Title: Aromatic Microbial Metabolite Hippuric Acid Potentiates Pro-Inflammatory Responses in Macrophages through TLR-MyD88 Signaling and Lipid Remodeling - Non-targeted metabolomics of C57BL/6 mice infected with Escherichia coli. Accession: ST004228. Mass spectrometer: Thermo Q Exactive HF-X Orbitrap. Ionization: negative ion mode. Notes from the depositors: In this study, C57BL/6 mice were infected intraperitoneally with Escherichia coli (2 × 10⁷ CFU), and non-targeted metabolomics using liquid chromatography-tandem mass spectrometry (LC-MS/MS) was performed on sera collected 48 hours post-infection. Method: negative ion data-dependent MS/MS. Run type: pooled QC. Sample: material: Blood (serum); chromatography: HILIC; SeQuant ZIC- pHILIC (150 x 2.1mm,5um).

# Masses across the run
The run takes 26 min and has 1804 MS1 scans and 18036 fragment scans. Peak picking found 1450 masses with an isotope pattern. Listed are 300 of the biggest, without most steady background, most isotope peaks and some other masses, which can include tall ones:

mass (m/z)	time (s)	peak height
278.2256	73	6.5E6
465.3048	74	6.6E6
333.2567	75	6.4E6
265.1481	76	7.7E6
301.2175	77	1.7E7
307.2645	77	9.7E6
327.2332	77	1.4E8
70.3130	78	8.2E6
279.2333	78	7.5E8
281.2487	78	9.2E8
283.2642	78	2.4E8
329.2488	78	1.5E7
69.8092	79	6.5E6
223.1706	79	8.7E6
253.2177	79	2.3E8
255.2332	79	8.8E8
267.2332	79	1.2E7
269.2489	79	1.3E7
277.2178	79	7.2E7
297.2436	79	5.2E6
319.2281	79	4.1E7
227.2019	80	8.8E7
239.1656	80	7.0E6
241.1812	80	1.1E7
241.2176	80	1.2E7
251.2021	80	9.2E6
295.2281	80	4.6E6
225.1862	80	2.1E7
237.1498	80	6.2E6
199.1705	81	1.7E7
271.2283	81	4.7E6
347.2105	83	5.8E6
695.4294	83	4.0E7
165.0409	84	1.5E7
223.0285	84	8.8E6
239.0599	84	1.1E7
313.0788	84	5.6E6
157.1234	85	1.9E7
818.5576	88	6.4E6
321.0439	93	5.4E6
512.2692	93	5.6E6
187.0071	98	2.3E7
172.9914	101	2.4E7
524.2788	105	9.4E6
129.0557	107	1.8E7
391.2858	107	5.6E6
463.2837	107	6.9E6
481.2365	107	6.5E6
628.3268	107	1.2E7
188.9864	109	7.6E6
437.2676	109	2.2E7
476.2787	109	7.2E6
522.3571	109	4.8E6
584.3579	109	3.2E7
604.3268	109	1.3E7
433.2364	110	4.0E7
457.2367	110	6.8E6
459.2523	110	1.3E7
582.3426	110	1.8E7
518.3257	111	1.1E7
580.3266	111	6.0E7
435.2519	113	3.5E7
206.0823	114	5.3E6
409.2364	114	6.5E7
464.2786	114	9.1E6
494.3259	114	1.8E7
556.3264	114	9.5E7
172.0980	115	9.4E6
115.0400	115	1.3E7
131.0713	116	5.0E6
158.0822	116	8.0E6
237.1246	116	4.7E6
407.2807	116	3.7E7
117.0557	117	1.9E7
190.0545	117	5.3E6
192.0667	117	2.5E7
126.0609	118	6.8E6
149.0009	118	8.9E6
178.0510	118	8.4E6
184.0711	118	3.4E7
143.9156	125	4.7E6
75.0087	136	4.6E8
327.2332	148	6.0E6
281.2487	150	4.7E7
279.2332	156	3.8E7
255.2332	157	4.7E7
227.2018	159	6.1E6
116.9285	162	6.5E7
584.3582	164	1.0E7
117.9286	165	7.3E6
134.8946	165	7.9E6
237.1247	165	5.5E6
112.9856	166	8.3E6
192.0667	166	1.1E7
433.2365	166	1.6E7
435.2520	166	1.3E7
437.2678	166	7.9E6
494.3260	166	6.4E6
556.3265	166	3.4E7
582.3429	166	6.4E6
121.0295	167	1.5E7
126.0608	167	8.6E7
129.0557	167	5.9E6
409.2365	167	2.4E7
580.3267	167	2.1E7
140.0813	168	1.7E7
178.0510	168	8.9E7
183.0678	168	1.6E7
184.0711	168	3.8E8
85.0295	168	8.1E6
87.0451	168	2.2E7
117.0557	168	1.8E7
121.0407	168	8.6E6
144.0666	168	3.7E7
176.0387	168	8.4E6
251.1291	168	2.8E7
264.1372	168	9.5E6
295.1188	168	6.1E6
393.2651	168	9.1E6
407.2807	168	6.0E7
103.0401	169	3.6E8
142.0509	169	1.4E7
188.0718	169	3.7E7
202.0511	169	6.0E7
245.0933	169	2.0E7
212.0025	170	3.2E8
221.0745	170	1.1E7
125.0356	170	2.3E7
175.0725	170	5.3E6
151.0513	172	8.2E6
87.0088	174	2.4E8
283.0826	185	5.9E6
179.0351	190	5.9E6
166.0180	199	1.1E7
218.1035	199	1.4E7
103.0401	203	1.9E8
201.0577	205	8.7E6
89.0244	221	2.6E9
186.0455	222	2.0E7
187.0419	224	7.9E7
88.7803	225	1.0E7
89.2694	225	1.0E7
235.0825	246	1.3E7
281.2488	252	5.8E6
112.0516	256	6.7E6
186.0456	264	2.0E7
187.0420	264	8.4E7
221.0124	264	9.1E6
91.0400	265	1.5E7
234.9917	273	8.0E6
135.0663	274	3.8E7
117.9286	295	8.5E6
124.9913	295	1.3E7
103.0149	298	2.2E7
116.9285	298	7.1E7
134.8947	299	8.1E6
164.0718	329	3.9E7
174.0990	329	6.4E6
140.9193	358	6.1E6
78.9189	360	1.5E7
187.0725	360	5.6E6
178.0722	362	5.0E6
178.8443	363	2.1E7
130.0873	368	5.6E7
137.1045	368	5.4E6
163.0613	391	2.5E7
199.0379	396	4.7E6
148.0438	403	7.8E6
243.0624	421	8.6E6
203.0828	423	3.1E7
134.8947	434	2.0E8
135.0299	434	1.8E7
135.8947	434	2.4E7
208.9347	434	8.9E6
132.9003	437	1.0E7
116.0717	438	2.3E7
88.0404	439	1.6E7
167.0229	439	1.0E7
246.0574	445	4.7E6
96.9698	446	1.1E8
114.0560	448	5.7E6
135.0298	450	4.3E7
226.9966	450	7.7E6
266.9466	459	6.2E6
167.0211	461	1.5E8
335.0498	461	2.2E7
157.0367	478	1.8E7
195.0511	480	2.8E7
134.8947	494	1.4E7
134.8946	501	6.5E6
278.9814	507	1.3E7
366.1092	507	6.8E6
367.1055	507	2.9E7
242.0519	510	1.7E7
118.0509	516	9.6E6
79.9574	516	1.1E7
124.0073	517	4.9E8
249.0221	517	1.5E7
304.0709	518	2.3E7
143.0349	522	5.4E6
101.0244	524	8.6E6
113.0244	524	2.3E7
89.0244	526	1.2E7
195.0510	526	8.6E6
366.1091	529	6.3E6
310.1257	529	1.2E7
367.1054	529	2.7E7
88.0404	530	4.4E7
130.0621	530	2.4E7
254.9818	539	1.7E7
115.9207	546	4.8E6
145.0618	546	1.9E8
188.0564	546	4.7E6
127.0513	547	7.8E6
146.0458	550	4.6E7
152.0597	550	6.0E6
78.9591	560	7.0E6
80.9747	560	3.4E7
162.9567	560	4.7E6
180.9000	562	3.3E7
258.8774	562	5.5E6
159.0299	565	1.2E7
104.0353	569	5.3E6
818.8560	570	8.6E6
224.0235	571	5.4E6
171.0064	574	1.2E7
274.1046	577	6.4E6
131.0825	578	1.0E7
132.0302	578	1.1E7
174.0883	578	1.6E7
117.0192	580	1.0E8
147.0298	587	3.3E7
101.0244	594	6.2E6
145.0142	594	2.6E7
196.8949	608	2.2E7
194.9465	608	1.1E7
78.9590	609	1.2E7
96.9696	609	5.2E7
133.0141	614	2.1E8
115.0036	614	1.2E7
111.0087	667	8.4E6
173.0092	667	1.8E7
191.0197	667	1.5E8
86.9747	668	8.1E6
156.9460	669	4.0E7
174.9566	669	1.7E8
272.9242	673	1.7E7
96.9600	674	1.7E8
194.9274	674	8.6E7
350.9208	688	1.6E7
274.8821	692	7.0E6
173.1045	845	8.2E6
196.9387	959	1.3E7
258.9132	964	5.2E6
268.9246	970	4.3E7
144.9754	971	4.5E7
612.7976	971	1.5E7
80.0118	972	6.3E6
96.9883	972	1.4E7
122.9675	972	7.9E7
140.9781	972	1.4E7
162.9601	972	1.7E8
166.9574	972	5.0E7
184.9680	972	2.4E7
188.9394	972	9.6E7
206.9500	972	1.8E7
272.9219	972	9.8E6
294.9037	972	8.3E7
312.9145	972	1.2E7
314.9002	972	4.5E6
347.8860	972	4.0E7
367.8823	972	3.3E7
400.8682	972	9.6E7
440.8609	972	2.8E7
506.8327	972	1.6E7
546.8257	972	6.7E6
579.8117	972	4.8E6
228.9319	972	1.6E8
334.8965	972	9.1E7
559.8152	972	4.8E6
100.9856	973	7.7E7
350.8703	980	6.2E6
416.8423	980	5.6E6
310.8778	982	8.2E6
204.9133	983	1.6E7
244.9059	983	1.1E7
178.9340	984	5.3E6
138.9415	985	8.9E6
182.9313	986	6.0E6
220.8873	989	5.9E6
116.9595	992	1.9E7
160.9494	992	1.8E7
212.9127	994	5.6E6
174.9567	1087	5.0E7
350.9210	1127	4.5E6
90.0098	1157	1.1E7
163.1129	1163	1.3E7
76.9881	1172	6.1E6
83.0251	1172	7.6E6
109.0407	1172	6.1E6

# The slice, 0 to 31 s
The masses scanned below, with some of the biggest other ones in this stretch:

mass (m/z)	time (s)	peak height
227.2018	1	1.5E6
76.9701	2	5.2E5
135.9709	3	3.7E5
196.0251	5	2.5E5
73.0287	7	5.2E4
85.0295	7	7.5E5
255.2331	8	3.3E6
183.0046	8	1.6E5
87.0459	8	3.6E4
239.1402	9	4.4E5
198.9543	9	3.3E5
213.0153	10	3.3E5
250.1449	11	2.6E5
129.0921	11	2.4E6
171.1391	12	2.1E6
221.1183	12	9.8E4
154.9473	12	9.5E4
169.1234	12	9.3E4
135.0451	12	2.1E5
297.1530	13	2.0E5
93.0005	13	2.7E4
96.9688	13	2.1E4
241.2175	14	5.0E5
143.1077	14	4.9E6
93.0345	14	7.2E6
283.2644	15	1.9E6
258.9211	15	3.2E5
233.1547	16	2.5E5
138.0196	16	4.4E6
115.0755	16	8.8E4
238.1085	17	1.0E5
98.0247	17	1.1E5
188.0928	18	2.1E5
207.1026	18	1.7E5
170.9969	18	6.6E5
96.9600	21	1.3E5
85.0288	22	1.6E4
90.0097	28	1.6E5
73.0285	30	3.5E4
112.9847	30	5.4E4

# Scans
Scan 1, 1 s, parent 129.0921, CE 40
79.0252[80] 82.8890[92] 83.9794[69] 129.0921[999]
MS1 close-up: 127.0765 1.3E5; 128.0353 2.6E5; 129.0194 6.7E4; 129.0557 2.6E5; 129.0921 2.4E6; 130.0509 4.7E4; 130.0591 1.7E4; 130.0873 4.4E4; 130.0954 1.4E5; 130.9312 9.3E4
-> Composition C7H13O2-; not identified further.

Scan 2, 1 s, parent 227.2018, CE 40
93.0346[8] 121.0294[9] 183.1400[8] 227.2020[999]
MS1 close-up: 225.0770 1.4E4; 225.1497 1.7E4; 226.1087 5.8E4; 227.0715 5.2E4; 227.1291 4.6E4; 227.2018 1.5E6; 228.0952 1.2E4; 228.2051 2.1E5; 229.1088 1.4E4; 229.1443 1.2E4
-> Likely formula C14H28O2 ([M-H]-, ion C14H27O2-).

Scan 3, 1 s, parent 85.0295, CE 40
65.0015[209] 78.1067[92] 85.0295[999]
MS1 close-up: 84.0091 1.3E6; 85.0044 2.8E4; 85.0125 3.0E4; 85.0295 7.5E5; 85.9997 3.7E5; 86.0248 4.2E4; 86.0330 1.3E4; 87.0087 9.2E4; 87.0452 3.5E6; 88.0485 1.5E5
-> Tentative composition C4H5O2-. Possibly formed in the source.

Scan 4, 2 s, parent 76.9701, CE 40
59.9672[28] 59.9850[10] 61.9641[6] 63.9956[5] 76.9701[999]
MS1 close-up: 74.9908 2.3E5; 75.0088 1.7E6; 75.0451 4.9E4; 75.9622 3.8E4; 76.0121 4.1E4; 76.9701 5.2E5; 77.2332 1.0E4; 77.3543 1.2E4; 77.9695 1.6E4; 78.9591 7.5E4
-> Composition CHO2S-; not identified further. Possibly formed in the source.

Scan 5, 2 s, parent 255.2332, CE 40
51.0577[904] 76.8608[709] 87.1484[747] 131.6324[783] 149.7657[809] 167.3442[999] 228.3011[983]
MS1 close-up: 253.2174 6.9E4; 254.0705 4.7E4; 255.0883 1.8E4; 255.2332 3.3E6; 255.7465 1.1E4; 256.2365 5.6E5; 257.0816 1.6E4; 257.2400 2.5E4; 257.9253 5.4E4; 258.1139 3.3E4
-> Tentative composition C16H31O2-. A better scan would help confirm this. Much of the strong signal is not assigned to this ion.

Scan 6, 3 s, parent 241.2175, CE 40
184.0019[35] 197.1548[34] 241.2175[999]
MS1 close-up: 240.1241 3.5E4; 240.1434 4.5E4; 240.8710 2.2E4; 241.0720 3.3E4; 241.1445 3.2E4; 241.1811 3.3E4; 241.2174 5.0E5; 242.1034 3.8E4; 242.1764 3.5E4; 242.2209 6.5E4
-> Tentative composition C15H29O2-.

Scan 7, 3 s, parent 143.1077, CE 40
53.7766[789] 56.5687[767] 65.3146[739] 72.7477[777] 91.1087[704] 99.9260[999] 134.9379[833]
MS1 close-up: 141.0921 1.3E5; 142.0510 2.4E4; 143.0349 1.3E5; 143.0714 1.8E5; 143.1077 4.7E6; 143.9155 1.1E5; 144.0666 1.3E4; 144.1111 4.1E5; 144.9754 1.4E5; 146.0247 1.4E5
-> Tentative composition C8H15O2-. Much of the strong signal is not assigned to this ion.

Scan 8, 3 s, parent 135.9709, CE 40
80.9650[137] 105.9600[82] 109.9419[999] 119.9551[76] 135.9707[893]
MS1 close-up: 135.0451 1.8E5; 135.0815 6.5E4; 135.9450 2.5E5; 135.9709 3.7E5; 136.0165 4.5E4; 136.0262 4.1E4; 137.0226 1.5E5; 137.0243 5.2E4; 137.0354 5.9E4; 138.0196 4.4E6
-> Reads as inorganic or metal-containing ion. The spectrum may be mixed.

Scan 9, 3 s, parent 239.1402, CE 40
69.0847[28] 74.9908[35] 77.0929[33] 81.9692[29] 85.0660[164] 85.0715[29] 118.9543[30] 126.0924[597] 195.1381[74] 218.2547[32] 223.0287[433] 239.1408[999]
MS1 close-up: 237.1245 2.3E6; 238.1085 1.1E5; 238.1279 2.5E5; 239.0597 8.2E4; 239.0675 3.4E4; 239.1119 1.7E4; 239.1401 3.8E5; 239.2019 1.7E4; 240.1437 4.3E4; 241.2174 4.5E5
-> Tentative composition C12H19N2O3-.
Assigned peaks: 239.1408 C12H19N2O3- (precursor); 126.0924 C7H12NO-; 85.0660 C5H9O-

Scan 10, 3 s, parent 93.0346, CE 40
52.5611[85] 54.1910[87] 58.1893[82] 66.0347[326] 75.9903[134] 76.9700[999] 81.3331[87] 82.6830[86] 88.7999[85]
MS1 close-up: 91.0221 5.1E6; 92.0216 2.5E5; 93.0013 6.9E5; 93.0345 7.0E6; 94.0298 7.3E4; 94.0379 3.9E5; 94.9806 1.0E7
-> Tentative composition C6H5O-. Much of the strong signal is not assigned to this ion.

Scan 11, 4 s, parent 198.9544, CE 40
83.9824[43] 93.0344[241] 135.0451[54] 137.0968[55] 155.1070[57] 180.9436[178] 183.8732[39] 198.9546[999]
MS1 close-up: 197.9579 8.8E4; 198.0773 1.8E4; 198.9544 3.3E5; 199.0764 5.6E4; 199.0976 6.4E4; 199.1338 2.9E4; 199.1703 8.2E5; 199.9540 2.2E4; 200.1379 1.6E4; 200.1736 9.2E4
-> Precursor loses H2O to 180.9436. The spectrum may be mixed.

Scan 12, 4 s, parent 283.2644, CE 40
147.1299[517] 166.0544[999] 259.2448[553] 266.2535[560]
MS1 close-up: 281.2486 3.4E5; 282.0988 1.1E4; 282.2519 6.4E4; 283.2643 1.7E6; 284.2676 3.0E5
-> Composition C18H35O2-; not identified further. Much of the strong signal is not assigned to this ion.

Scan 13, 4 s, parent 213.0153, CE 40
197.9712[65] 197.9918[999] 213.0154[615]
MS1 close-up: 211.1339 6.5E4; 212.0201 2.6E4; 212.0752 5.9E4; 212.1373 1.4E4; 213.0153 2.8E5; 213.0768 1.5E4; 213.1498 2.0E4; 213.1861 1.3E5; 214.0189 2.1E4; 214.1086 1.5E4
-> Likely formula C7H6N2O6 ([M-H]-, ion C7H5N2O6-).

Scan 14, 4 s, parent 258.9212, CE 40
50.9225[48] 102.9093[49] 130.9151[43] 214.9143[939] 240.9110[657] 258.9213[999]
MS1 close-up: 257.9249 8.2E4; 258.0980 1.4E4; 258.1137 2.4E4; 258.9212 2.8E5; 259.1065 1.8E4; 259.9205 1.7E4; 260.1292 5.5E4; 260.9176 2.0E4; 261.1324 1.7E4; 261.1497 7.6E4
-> Reads as inorganic or metal-containing ion.

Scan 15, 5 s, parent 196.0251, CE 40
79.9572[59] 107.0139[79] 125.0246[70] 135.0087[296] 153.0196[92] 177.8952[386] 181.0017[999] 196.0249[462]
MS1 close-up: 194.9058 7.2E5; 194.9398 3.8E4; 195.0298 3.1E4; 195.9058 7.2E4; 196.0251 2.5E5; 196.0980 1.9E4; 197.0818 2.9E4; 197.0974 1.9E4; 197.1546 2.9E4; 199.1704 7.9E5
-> Likely formula C8H7NO5 ([M-H]-, ion C8H6NO5-). Likely class: Benzene and substituted derivatives.
Assigned peaks: 196.0249 C8H6NO5- (precursor); 153.0196 C7H5O4-; 125.0246 C6H5O3-
Chance of each structure for C8H7NO5 [M-H]-: 5-Nitrovanillin, COc1cc(C=O)cc([N+](=O)[O-])c1O 0.39; (4-hydroxy-3-methoxyphenyl)-nitromethanone, COc1cc(C(=O)[N+](=O)[O-])ccc1O 0.03; other 0.58

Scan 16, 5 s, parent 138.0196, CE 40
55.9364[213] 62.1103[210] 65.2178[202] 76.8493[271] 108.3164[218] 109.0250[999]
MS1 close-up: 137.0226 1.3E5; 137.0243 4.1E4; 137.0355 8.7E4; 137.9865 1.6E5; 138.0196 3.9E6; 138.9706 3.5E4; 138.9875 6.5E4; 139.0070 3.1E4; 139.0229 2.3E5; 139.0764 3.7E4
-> Composition C6H4NO3-; not identified further. A better scan would help confirm this. Much of the strong signal is not assigned to this ion.

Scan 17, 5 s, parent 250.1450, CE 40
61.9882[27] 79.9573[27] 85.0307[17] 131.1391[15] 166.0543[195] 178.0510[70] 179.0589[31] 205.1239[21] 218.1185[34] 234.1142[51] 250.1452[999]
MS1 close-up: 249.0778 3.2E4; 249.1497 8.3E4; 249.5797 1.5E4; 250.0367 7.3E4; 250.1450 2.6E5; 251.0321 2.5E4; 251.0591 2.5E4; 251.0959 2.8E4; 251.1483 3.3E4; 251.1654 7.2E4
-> Tentative composition C14H20NO3-.
Assigned peaks: 250.1452 C14H20NO3- (precursor); 234.1142 C13H16NO3-; 218.1185 C13H16NO2-; 205.1239 C13H17O2-; 179.0589 C9H9NO3-•; 178.0510 C9H8NO3-

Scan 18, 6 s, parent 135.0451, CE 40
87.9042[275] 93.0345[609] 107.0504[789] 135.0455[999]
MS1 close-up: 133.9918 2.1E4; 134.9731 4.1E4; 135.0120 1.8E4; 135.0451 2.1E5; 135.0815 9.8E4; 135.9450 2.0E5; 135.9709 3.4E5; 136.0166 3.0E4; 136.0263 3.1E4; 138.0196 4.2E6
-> Likely formula C8H8O2 ([M-H]-, ion C8H7O2-).
Assigned peaks: 135.0455 C8H7O2- (precursor); 107.0504 C7H7O-; 93.0345 C6H5O-

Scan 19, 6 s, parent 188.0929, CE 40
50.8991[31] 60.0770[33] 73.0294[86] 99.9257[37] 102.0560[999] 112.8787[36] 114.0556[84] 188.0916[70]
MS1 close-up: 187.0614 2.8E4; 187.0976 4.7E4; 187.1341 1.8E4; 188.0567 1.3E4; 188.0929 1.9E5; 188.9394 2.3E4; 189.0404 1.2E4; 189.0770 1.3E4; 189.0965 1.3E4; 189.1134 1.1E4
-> Likely formula C8H15NO4 ([M-H]-, ion C8H14NO4-). Likely class: Carboxylic acids and derivatives.
Assigned peaks: 188.0916 C8H14NO4- (precursor); 114.0556 C5H8NO2-; 102.0560 C4H8NO2-; 73.0294 C3H5O2-
Chance of each structure for C8H15NO4 [M-H]-: 3-(2-carboxypropylamino)-2-methylpropanoic acid, CC(CNCC(C)C(=O)O)C(=O)O 0.29; methyl 3-[(3-methoxy-3-oxopropyl)amino]propanoate, COC(=O)CCNCCC(=O)OC 0.05; other 0.66

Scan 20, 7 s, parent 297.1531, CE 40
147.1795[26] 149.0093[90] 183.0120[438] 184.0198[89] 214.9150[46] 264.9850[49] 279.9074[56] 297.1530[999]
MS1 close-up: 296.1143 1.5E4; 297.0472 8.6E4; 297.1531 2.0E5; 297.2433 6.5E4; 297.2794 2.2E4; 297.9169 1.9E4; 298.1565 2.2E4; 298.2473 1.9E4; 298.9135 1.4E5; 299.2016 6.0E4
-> Composition C16H25O3S-; not identified further.
Assigned peaks: 297.1530 C16H25O3S- (precursor); 184.0198 C8H8O3S-•; 183.0120 C8H7O3S-

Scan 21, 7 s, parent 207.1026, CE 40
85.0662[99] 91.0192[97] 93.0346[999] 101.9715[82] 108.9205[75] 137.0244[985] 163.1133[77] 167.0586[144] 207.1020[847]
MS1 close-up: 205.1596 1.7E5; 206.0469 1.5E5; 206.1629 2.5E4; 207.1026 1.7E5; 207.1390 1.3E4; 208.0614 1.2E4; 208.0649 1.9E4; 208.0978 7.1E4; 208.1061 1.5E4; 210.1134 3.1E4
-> Likely formula C12H16O3 ([M-H]-, ion C12H15O3-). Likely class: Benzene and substituted derivatives.
Assigned peaks: 207.1020 C12H15O3- (precursor); 163.1133 C11H15O-; 137.0244 C7H5O3-; 93.0346 C6H5O-; 85.0662 C5H9O-
Chance of each structure for C12H16O3 [M-H]-: Isoamyl salicylate, CC(C)CCOC(=O)c1ccccc1O 0.32; Amyl salicylate, CCCCCOC(=O)c1ccccc1O 0.21; 2-methylbutyl 2-hydroxybenzoate, CCC(C)COC(=O)c1ccccc1O 0.04; other 0.43

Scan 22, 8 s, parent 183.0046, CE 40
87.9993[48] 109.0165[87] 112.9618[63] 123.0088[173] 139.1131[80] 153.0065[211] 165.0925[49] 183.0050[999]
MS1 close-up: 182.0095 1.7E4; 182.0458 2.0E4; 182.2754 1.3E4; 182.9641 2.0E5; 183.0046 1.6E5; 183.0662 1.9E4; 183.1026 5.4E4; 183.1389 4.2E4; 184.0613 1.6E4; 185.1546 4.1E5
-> Likely formula C6H4N2O5 ([M-H]-, ion C6H3N2O5-). The spectrum may be mixed.

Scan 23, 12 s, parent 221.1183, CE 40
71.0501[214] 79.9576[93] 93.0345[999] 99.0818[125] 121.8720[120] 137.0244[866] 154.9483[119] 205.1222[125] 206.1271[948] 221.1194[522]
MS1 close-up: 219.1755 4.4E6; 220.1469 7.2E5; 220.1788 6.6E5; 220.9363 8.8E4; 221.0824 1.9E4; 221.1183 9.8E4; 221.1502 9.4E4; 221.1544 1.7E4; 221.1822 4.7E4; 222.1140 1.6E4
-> Tentatively Hexyl salicylate, CCCCCCOC(=O)c1ccccc1O or a related isomer (C13H18O3, [M-H]-). Likely class: Benzene and substituted derivatives. The spectrum may be mixed.
Assigned peaks: 221.1194 C13H17O3- (precursor); 137.0244 C7H5O3-; 99.0818 C6H11O-; 93.0345 C6H5O-; 71.0501 C4H7O-
Chance of each structure for C13H18O3 [M-H]-: Hexyl salicylate, CCCCCCOC(=O)c1ccccc1O 0.38; other 0.62

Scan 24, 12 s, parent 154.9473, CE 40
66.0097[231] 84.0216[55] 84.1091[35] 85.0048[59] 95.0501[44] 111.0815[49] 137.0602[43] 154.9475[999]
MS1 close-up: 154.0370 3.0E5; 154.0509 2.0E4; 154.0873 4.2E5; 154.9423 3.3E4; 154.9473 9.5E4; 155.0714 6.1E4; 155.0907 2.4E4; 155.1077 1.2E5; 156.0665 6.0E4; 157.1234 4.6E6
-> Unassigned. The spectrum may be mixed.

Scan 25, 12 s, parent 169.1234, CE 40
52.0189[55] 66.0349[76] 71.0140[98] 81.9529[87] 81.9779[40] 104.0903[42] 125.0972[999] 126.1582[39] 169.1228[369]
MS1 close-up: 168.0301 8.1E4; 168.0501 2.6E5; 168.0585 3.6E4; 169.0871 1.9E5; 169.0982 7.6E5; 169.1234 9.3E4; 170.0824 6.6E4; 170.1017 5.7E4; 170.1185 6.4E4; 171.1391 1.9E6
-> Likely formula C10H18O2 ([M-H]-, ion C10H17O2-).
Assigned peaks: 169.1228 C10H17O2- (precursor); 125.0972 C8H13O-; 71.0140 C3H3O2-

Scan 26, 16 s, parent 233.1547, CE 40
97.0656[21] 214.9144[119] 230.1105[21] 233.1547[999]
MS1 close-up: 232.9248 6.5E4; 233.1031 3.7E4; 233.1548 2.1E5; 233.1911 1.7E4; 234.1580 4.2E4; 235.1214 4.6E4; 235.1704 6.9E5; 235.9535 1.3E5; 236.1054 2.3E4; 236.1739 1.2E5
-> Tentative composition C15H21O2-.

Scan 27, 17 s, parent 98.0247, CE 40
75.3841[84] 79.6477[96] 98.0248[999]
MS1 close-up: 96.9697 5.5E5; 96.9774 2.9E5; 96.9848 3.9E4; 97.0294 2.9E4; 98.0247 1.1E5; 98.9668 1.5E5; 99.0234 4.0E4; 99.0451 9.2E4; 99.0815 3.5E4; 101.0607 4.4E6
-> Tentative composition C4H4NO2-. Possibly formed in the source.

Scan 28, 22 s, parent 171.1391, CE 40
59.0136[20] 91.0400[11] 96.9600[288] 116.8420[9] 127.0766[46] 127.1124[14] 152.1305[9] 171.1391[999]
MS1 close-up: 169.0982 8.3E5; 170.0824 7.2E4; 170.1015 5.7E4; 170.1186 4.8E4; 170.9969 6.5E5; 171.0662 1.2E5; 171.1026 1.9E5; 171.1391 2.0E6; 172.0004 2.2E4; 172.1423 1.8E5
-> Tentative composition C10H19O2-. The call may need more than this one scan.

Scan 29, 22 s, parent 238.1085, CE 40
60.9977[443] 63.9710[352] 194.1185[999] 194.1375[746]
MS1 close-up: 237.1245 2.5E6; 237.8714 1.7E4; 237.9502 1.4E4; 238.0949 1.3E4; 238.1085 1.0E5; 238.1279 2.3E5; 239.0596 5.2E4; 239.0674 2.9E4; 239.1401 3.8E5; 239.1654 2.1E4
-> Composition C12H16NO4-; not identified further. The spectrum may be mixed.

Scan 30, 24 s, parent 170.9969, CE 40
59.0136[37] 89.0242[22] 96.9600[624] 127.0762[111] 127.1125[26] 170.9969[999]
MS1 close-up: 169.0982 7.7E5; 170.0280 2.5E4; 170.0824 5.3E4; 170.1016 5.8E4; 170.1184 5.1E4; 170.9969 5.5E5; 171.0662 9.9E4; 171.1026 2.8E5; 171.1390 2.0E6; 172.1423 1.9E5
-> Composition C3H7O6S-; not identified further. Likely class: Organic sulfuric acids and derivatives.
Assigned peaks: 170.9969 C3H7O6S- (precursor); 96.9600 HO4S-; 59.0136 C2H3O2-

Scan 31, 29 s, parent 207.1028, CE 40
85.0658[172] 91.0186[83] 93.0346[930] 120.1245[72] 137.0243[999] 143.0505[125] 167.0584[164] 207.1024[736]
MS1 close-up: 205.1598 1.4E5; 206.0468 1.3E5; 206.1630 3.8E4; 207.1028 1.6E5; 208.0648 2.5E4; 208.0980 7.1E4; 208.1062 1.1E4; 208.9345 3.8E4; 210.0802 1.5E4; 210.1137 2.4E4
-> Likely formula C12H16O3 ([M-H]-, ion C12H15O3-).
Assigned peaks: 207.1024 C12H15O3- (precursor); 143.0505 C10H7O-; 137.0243 C7H5O3-; 93.0346 C6H5O-; 85.0658 C5H9O-
Chance of each structure for C12H16O3 [M-H]-: Isoamyl salicylate, CC(C)CCOC(=O)c1ccccc1O 0.32; Amyl salicylate, CCCCCOC(=O)c1ccccc1O 0.21; 2-methylbutyl 2-hydroxybenzoate, CCC(C)COC(=O)c1ccccc1O 0.04; other 0.43

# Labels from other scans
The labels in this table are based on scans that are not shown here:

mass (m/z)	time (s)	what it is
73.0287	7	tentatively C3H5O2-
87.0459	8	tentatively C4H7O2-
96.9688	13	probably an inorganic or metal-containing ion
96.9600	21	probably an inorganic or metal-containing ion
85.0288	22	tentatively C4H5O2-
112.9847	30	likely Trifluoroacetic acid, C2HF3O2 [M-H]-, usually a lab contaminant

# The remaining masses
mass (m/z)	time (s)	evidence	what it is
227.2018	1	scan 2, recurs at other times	probably C14H28O2 [M-H]- (perhaps background, or a peak's tail)
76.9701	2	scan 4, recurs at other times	probably CHO2S- (perhaps background, or a peak's tail)
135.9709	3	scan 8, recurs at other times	probably an inorganic or metal-containing ion (perhaps background, or a peak's tail)
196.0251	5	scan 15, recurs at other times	probably C8H7NO5 [M-H]- (perhaps background, or a peak's tail)
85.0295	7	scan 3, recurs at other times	tentatively C4H5O2- (perhaps background, or a peak's tail)
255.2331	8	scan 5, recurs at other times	tentatively C16H31O2- (the spectrum may be mixed) (perhaps background, or a peak's tail)
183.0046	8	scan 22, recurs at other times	probably C6H4N2O5 [M-H]- (the spectrum may be mixed) (perhaps background, or a peak's tail)
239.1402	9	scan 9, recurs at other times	tentatively C12H19N2O3- (perhaps background, or a peak's tail)
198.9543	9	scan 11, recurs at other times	unassigned (perhaps background, or a peak's tail)
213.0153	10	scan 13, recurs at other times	probably C7H6N2O6 [M-H]- (perhaps background, or a peak's tail)
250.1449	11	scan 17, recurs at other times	tentatively C14H20NO3- (perhaps background, or a peak's tail)
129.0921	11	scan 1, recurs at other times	probably C7H13O2- (perhaps background, or a peak's tail)
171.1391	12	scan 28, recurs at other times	tentatively C10H19O2- (perhaps background, or a peak's tail)
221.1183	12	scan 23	tentatively Hexyl salicylate or an isomer, C13H18O3 [M-H]- (the spectrum may be mixed)
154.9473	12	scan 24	unassigned
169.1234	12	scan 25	probably C10H18O2 [M-H]-
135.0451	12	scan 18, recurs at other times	probably C8H8O2 [M-H]- (perhaps background, or a peak's tail)
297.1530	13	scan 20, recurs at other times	C16H25O3S- (perhaps background, or a peak's tail)
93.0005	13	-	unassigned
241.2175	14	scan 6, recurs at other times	tentatively C15H29O2- (perhaps background, or a peak's tail)
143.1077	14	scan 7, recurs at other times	tentatively C8H15O2- (the spectrum may be mixed) (perhaps background, or a peak's tail)
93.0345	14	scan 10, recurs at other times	tentatively C6H5O- (the spectrum may be mixed) (perhaps background, or a peak's tail)
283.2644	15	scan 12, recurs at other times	probably C18H35O2- (the spectrum may be mixed) (perhaps background, or a peak's tail)
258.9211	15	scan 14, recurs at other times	probably an inorganic or metal-containing ion (perhaps background, or a peak's tail)
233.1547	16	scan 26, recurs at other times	tentatively C15H21O2- (perhaps background, or a peak's tail)
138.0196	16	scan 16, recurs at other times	probably C6H4NO3- (the spectrum may be mixed) (perhaps background, or a peak's tail)
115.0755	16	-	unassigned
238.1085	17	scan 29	probably C12H16NO4- (the spectrum may be mixed)
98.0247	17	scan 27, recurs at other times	tentatively C4H4NO2- (perhaps background, or a peak's tail)
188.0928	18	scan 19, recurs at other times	probably C8H15NO4 [M-H]- (perhaps background, or a peak's tail)
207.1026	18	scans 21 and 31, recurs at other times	probably C12H16O3 [M-H]- (perhaps background, or a peak's tail)
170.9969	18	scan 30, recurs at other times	C3H7O6S- (perhaps background, or a peak's tail)
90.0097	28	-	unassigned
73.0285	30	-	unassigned